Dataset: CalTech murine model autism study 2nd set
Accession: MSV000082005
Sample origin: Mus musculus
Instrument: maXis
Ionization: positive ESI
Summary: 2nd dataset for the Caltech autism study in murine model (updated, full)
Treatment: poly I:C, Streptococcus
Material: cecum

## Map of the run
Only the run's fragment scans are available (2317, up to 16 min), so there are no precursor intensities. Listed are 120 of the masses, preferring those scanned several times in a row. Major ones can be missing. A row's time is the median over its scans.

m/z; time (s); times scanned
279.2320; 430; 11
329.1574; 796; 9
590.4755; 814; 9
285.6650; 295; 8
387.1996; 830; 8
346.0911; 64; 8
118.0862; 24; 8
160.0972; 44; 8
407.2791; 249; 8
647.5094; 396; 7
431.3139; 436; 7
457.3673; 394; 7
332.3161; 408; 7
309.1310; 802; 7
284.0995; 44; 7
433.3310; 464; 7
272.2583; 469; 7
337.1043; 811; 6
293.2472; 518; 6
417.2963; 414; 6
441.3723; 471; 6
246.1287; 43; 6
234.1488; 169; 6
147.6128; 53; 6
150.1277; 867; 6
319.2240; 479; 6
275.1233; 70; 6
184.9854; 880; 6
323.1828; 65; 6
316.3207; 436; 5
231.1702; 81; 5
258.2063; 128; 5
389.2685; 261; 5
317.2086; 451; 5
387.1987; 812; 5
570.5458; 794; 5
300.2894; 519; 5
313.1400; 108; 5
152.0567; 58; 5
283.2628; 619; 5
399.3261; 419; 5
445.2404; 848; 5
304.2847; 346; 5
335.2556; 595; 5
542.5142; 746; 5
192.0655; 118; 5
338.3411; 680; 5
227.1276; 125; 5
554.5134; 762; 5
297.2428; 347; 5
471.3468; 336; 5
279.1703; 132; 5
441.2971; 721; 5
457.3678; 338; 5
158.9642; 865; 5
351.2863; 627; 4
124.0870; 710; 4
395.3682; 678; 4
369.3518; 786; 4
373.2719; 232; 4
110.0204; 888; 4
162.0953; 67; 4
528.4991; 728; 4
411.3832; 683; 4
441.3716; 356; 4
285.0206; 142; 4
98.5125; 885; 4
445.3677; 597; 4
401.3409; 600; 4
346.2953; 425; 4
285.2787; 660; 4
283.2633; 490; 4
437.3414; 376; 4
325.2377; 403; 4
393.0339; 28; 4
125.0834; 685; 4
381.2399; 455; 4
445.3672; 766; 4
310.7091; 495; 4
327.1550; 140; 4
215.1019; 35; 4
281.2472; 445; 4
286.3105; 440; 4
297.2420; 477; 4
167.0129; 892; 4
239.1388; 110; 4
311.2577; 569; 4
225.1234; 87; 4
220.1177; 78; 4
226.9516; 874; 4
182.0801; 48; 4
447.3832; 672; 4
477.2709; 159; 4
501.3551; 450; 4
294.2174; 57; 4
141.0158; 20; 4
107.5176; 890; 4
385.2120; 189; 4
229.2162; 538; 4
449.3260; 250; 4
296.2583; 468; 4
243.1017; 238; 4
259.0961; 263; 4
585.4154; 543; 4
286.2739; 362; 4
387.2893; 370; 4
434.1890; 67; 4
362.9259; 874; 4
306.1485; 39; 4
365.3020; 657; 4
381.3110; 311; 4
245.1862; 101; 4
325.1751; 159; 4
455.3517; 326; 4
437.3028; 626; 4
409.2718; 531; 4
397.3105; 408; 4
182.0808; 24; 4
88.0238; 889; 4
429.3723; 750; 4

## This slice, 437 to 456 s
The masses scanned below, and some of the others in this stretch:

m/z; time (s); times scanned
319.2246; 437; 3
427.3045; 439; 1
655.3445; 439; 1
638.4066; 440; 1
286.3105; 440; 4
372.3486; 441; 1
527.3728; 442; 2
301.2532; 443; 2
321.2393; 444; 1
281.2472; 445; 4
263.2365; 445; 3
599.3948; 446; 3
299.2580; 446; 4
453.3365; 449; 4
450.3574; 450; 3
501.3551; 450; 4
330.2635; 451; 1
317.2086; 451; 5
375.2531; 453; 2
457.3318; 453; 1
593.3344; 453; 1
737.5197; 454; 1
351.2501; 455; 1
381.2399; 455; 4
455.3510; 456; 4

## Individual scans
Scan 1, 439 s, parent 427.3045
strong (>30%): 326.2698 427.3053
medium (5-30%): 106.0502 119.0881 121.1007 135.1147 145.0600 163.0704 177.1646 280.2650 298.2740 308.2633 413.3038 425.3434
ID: Low-mass fragments fit 145.0600 C5H9N2O3+, 121.1007 C9H13+, 106.0502 C3H8NO3+. Formula: undetermined. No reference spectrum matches.

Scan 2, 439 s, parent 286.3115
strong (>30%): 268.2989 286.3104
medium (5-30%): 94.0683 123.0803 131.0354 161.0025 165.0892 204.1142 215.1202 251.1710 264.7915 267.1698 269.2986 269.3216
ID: Ion C18H40NO+, likely [M+H]+ of C18H39NO; structure open.

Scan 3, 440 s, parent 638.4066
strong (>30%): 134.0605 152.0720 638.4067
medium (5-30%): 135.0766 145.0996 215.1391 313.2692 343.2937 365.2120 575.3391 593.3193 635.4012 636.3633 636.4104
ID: Tentative composition C38H56NO7+. Estimated probability 0.80.
Peaks:
134.0605 C8H8NO+
365.2120 C24H29O3+
575.3391 C36H47O6+
638.4067 C38H56NO7+ (precursor)
Structure candidates for C38H55NO7 [M+H]+, most likely first:
CNc1ccccc1C(=O)OC1CC2(C)C(O)CC3(C)C(C(=O)CC4C5(C)CCC(O)C(C)(CO)C5CCC43C)C2CC1(C)C=O: 0.10
CNc1ccccc1C(=O)OC1CC2(C)C(O)CC3(C)C4(C)CCC5C(C)(CO)C(O)CCC5(C)C4CC4OC43C2CC1(C)C=O: 0.09
not listed: 0.81

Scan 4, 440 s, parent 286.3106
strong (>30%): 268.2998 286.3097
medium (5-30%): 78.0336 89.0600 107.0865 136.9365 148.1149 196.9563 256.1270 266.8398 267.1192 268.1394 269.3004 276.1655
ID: Tentatively the lipid SPB 18:0;O (C18H39NO, [M+H]+). Estimated probability 0.52.
Peaks:
268.2998 C18H38N+ loss of H2O
286.3097 C18H40NO+ (precursor)

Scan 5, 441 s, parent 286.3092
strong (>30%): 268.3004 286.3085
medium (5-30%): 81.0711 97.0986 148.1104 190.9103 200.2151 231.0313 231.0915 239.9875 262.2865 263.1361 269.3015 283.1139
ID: Tentatively the lipid SPB 18:0;O (C18H39NO, [M+H]+). Estimated probability 0.52.
Peaks:
81.0711 C6H9+
268.3004 C18H38N+ loss of H2O
286.3085 C18H40NO+ (precursor)

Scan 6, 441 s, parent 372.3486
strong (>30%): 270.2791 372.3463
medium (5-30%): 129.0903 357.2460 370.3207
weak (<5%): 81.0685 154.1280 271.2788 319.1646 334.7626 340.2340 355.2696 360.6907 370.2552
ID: Tentative composition C22H46NO3+. Estimated probability 0.82.
Peaks:
129.0903 C7H13O2+
270.2791 C17H36NO+ loss of C5H10O2
372.3463 C22H46NO3+ (precursor)

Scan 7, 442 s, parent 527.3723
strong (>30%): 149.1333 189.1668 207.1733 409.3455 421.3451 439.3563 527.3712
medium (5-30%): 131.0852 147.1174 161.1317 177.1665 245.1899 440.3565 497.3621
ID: Tentative composition C33H51O5+. This scan alone may not settle the call. Estimated probability 0.86.
Peaks:
131.0852 C10H11+
147.1174 C11H15+
149.1333 C11H17+
161.1317 C12H17+
207.1733 C14H23O+
245.1899 C17H25O+
409.3455 C29H45O+ loss of C4H6O4
421.3451 C30H45O+ loss of C3H6O4
439.3563 C30H47O2+ loss of C3H4O3
497.3621 C32H49O4+ loss of CH2O
527.3712 C33H51O5+ (precursor)

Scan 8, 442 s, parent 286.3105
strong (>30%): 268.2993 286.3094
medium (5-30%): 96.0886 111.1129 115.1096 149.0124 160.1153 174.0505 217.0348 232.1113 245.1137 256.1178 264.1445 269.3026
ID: Likely the lipid SPB 18:0;O (C18H39NO, [M+H]+). Estimated probability 0.75.
Peaks:
268.2993 C18H38N+ loss of H2O
286.3094 C18H40NO+ (precursor)

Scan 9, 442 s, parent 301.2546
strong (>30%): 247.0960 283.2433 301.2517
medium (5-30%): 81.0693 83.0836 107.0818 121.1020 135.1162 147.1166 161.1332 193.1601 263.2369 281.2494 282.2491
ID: Tentative composition C21H33O+.

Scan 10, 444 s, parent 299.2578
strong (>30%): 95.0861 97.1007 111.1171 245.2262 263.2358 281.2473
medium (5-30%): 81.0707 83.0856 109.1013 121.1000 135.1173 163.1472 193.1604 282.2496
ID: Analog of FA 18:2; mass difference +18.0106, +H2O. That gives C18H35O3+. Reads as water added: a hydrated form, or a less dehydrated ion of the same compound. Treat the relationship as a lead only.
Peaks:
81.0707 C6H9+
83.0856 C6H11+
95.0861 C7H11+
97.1007 C7H13+
109.1013 C8H13+ loss of C10H22O3
111.1171 C8H15+ loss of C10H20O3
121.1000 C9H13+
135.1173 C10H15+
163.1472 C12H19+
245.2262 C18H29+ loss of 3 H2O
263.2358 C18H31O+ loss of 2 H2O
281.2473 C18H33O2+ loss of H2O

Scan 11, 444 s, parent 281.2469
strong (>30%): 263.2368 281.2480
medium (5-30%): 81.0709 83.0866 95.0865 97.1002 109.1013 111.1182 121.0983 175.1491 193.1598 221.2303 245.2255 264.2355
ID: Ion C18H33O2+, likely [M+H]+ of C18H32O2; structure open. Estimated probability 0.80. Likely class: Fatty Acyls.
Peaks:
81.0709 C6H9+
83.0866 C6H11+ loss of C12H22O2
95.0865 C7H11+ loss of C11H22O2
97.1002 C7H13+ loss of C11H20O2
109.1013 C8H13+ loss of C10H20O2
193.1598 C13H21O+ loss of C5H12O
245.2255 C18H29+ loss of 2 H2O
263.2368 C18H31O+ loss of H2O
281.2480 C18H33O2+ (precursor)

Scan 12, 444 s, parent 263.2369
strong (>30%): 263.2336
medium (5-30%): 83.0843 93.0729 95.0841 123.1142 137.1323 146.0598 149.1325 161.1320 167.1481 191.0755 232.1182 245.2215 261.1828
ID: Low-mass fragments fit 149.1325 C11H17+, 137.1323 C10H17+, 83.0843 C6H11+. Formula: undetermined. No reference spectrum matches.

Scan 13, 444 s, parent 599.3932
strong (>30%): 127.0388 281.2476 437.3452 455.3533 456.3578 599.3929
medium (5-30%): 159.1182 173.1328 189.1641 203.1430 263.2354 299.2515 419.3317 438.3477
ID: Ion formula C36H55O7+; adduct and structure open. Estimated probability 0.93.
Peaks:
127.0388 C6H7O3+
173.1328 C13H17+
189.1641 C14H21+
203.1430 C14H19O+
263.2354 C18H31O+
281.2476 C18H33O2+
419.3317 C30H43O+ loss of C6H12O6
455.3533 C30H47O3+ loss of C6H8O4
599.3929 C36H55O7+ (precursor)

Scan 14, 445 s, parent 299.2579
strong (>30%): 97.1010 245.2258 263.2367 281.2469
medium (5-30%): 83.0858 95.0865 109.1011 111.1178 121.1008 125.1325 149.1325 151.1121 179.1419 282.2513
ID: Ion formula C18H35O3+; adduct and structure open. Estimated probability 1.00.
Peaks:
83.0858 C6H11+
95.0865 C7H11+
97.1010 C7H13+
109.1011 C8H13+ loss of C10H22O3
111.1178 C8H15+ loss of C10H20O3
121.1008 C9H13+
125.1325 C9H17+ loss of C9H18O3
149.1325 C11H17+
151.1121 C10H15O+
245.2258 C18H29+ loss of 3 H2O
263.2367 C18H31O+ loss of 2 H2O
281.2469 C18H33O2+ loss of H2O

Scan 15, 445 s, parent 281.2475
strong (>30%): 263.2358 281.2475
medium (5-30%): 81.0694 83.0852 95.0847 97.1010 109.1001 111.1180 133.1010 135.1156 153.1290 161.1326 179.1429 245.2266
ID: Ion C18H33O2+, likely [M+H]+ of C18H32O2; structure open. Estimated probability 0.82.
Peaks:
81.0694 C6H9+
83.0852 C6H11+ loss of C12H22O2
95.0847 C7H11+ loss of C11H22O2
97.1010 C7H13+ loss of C11H20O2
109.1001 C8H13+ loss of C10H20O2
111.1180 C8H15+ loss of C10H18O2
133.1010 C10H13+
135.1156 C10H15+ loss of C8H18O2
179.1429 C12H19O+ loss of C6H14O
245.2266 C18H29+ loss of 2 H2O
263.2358 C18H31O+ loss of H2O
281.2475 C18H33O2+ (precursor)

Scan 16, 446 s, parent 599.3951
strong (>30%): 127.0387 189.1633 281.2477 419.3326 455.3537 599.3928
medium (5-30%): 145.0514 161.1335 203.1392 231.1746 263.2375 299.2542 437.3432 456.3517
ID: Ion formula C36H55O7+; adduct and structure open. Estimated probability 0.93.
Peaks:
127.0387 C6H7O3+
161.1335 C12H17+
189.1633 C14H21+
231.1746 C16H23O+
263.2375 C18H31O+
281.2477 C18H33O2+
419.3326 C30H43O+ loss of C6H12O6
437.3432 C30H45O2+ loss of C6H10O5
455.3537 C30H47O3+ loss of C6H8O4
599.3928 C36H55O7+ (precursor)

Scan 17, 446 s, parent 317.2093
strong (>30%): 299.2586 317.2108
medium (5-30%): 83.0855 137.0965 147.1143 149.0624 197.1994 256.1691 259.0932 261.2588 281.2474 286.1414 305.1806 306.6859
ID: Ion formula C18H30NaO3+; adduct and structure open. Another ion of the same compound would help confirm this. Some main peaks are unassigned, so the spectrum may be mixed.

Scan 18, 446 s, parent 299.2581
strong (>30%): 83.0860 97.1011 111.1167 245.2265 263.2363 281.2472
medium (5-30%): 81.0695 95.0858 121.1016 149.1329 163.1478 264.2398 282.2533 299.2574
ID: Ion formula C18H35O3+; adduct and structure open. Estimated probability 1.00.
Peaks:
81.0695 C6H9+
83.0860 C6H11+
95.0858 C7H11+
97.1011 C7H13+
111.1167 C8H15+ loss of C10H20O3
121.1016 C9H13+
149.1329 C11H17+
163.1478 C12H19+
245.2265 C18H29+ loss of 3 H2O
263.2363 C18H31O+ loss of 2 H2O
281.2472 C18H33O2+ loss of H2O
299.2574 C18H35O3+ (precursor)

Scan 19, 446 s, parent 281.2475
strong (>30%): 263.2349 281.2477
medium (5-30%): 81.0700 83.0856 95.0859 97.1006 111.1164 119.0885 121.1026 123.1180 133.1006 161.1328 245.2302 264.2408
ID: Ion formula C18H33O2+; adduct and structure open. Estimated probability 1.00. Likely class: Fatty Acyls.
Peaks:
81.0700 C6H9+
83.0856 C6H11+ loss of C12H22O2
95.0859 C7H11+ loss of C11H22O2
97.1006 C7H13+ loss of C11H20O2
111.1164 C8H15+ loss of C10H18O2
123.1180 C9H15+ loss of C9H18O2
133.1006 C10H13+
263.2349 C18H31O+ loss of H2O
281.2477 C18H33O2+ (precursor)

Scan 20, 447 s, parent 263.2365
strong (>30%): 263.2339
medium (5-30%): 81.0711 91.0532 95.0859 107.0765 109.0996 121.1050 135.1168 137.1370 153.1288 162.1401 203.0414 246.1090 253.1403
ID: Low-mass fragments fit 135.1168 C10H15+, 95.0859 C7H11+, 81.0711 C6H9+. Formula: undetermined. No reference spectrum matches.

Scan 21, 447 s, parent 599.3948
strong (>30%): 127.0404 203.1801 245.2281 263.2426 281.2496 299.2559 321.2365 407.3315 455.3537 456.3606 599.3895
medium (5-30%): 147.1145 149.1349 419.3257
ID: Tentative composition C36H55O7+.

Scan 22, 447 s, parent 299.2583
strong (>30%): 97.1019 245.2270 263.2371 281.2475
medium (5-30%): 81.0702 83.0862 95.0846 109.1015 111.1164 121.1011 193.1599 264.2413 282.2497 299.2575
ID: Ion formula C18H35O3+; adduct and structure open. Estimated probability 1.00.
Peaks:
81.0702 C6H9+
83.0862 C6H11+
95.0846 C7H11+
97.1019 C7H13+
109.1015 C8H13+ loss of C10H22O3
111.1164 C8H15+ loss of C10H20O3
121.1011 C9H13+
245.2270 C18H29+ loss of 3 H2O
263.2371 C18H31O+ loss of 2 H2O
281.2475 C18H33O2+ loss of H2O
299.2575 C18H35O3+ (precursor)

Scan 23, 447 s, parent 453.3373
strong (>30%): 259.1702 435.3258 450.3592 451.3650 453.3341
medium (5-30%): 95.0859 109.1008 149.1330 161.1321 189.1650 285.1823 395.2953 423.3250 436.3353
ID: Tentative composition C30H45O3+. Estimated probability 0.83.
Peaks:
95.0859 C7H11+
109.1008 C8H13+
149.1330 C11H17+
161.1321 C12H17+
189.1650 C14H21+
259.1702 C17H23O2+ loss of C13H22O
395.2953 C27H39O2+ loss of C3H6O
423.3250 C29H43O2+ loss of CH2O
435.3258 C30H43O2+ loss of H2O
436.3353 C30H44O2+•
453.3341 C30H45O3+ (precursor)

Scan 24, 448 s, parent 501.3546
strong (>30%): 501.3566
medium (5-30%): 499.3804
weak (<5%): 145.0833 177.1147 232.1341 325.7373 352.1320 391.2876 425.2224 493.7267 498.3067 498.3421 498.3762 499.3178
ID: Ion formula C29H50NaO5+; adduct and structure open. Another ion of the same compound would help confirm this.

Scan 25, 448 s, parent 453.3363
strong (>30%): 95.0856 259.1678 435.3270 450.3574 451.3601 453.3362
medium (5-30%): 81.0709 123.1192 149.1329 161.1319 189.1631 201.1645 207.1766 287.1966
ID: Tentative composition C30H45O3+. Estimated probability 0.83.
Peaks:
81.0709 C6H9+
95.0856 C7H11+
149.1329 C11H17+
161.1319 C12H17+
189.1631 C14H21+
201.1645 C15H21+
259.1678 C17H23O2+ loss of C13H22O
435.3270 C30H43O2+ loss of H2O
453.3362 C30H45O3+ (precursor)

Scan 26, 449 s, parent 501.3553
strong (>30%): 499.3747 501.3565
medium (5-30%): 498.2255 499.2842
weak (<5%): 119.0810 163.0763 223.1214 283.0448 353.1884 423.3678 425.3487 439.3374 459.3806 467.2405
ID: Ion formula C29H50NaO5+; adduct and structure open. Another ion of the same compound would help confirm this.

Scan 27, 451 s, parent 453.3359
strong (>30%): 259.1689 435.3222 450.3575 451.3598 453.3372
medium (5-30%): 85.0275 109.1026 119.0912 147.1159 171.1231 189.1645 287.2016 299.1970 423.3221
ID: Ion formula C30H45O3+; adduct and structure open. This scan alone may not settle the call. Some main peaks are unassigned, so the spectrum may be mixed.

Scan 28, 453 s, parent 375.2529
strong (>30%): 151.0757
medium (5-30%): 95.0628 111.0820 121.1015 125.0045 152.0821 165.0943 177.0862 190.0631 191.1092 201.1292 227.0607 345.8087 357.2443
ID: Ion formula C23H35O4+; adduct and structure open. Estimated probability 0.98.
Peaks:
121.1015 C9H13+
151.0757 C9H11O2+
357.2443 C23H33O3+ loss of H2O

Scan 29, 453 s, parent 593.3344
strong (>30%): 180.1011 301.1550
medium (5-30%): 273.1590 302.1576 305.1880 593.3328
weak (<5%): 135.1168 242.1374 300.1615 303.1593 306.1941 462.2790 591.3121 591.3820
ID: Ion C33H45N4O6+, likely [M+H]+ of C33H44N4O6; structure open. Estimated probability 0.95. Likely class: Tetrapyrroles and derivatives.
Peaks:
180.1011 C10H14NO2+
273.1590 C16H21N2O2+
301.1550 C17H21N2O3+
593.3328 C33H45N4O6+ (precursor)
Structure candidates for C33H44N4O6 [M+H]+, most likely first:
Urobilinogen, CCC1=C(C)C(Cc2[nH]c(Cc3[nH]c(CC4NC(=O)C(C)=C4CC)c(C)c3CCC(=O)O)c(CCC(=O)O)c2C)NC1=O: 0.45
not listed: 0.55

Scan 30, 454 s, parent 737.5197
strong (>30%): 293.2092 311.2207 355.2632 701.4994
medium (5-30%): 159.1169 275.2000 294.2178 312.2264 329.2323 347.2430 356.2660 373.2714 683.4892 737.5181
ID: Tentative composition C42H73O10+. Estimated probability 0.60.
Peaks:
159.1169 C12H15+
275.2000 C18H27O2+
293.2092 C18H29O3+
294.2178 C18H30O3+•
311.2207 C18H31O4+
329.2323 C18H33O5+
347.2430 C18H35O6+
355.2632 C24H35O2+
373.2714 C24H37O3+
683.4892 C42H67O7+ loss of 3 H2O
701.4994 C42H69O8+ loss of 2 H2O
737.5181 C42H73O10+ (precursor)

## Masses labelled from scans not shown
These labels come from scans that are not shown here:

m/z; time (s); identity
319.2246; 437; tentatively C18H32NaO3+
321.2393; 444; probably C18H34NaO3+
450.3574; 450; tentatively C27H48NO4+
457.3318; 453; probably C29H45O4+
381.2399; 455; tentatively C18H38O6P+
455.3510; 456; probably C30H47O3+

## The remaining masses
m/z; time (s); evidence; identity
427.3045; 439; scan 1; unlabelled
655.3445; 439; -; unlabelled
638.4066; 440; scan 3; tentatively C38H56NO7+
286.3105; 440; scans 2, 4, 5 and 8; likely SPB 18:0;O, C18H39NO [M+H]+
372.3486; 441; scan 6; tentatively C22H46NO3+
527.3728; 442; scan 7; tentatively C33H51O5+
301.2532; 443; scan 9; tentatively C21H33O+
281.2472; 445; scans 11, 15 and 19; probably C18H32O2 [M+H]+
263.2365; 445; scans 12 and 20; unlabelled
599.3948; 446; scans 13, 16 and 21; C36H55O7+
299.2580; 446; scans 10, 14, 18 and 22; C18H35O3+
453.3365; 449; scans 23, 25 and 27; tentatively C30H45O3+
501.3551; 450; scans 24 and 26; probably C29H50NaO5+
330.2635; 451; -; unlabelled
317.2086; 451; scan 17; probably C18H30NaO3+ (the spectrum may be mixed)
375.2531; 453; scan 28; C23H35O4+
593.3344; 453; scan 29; probably C33H44N4O6 [M+H]+
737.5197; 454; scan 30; tentatively C42H73O10+
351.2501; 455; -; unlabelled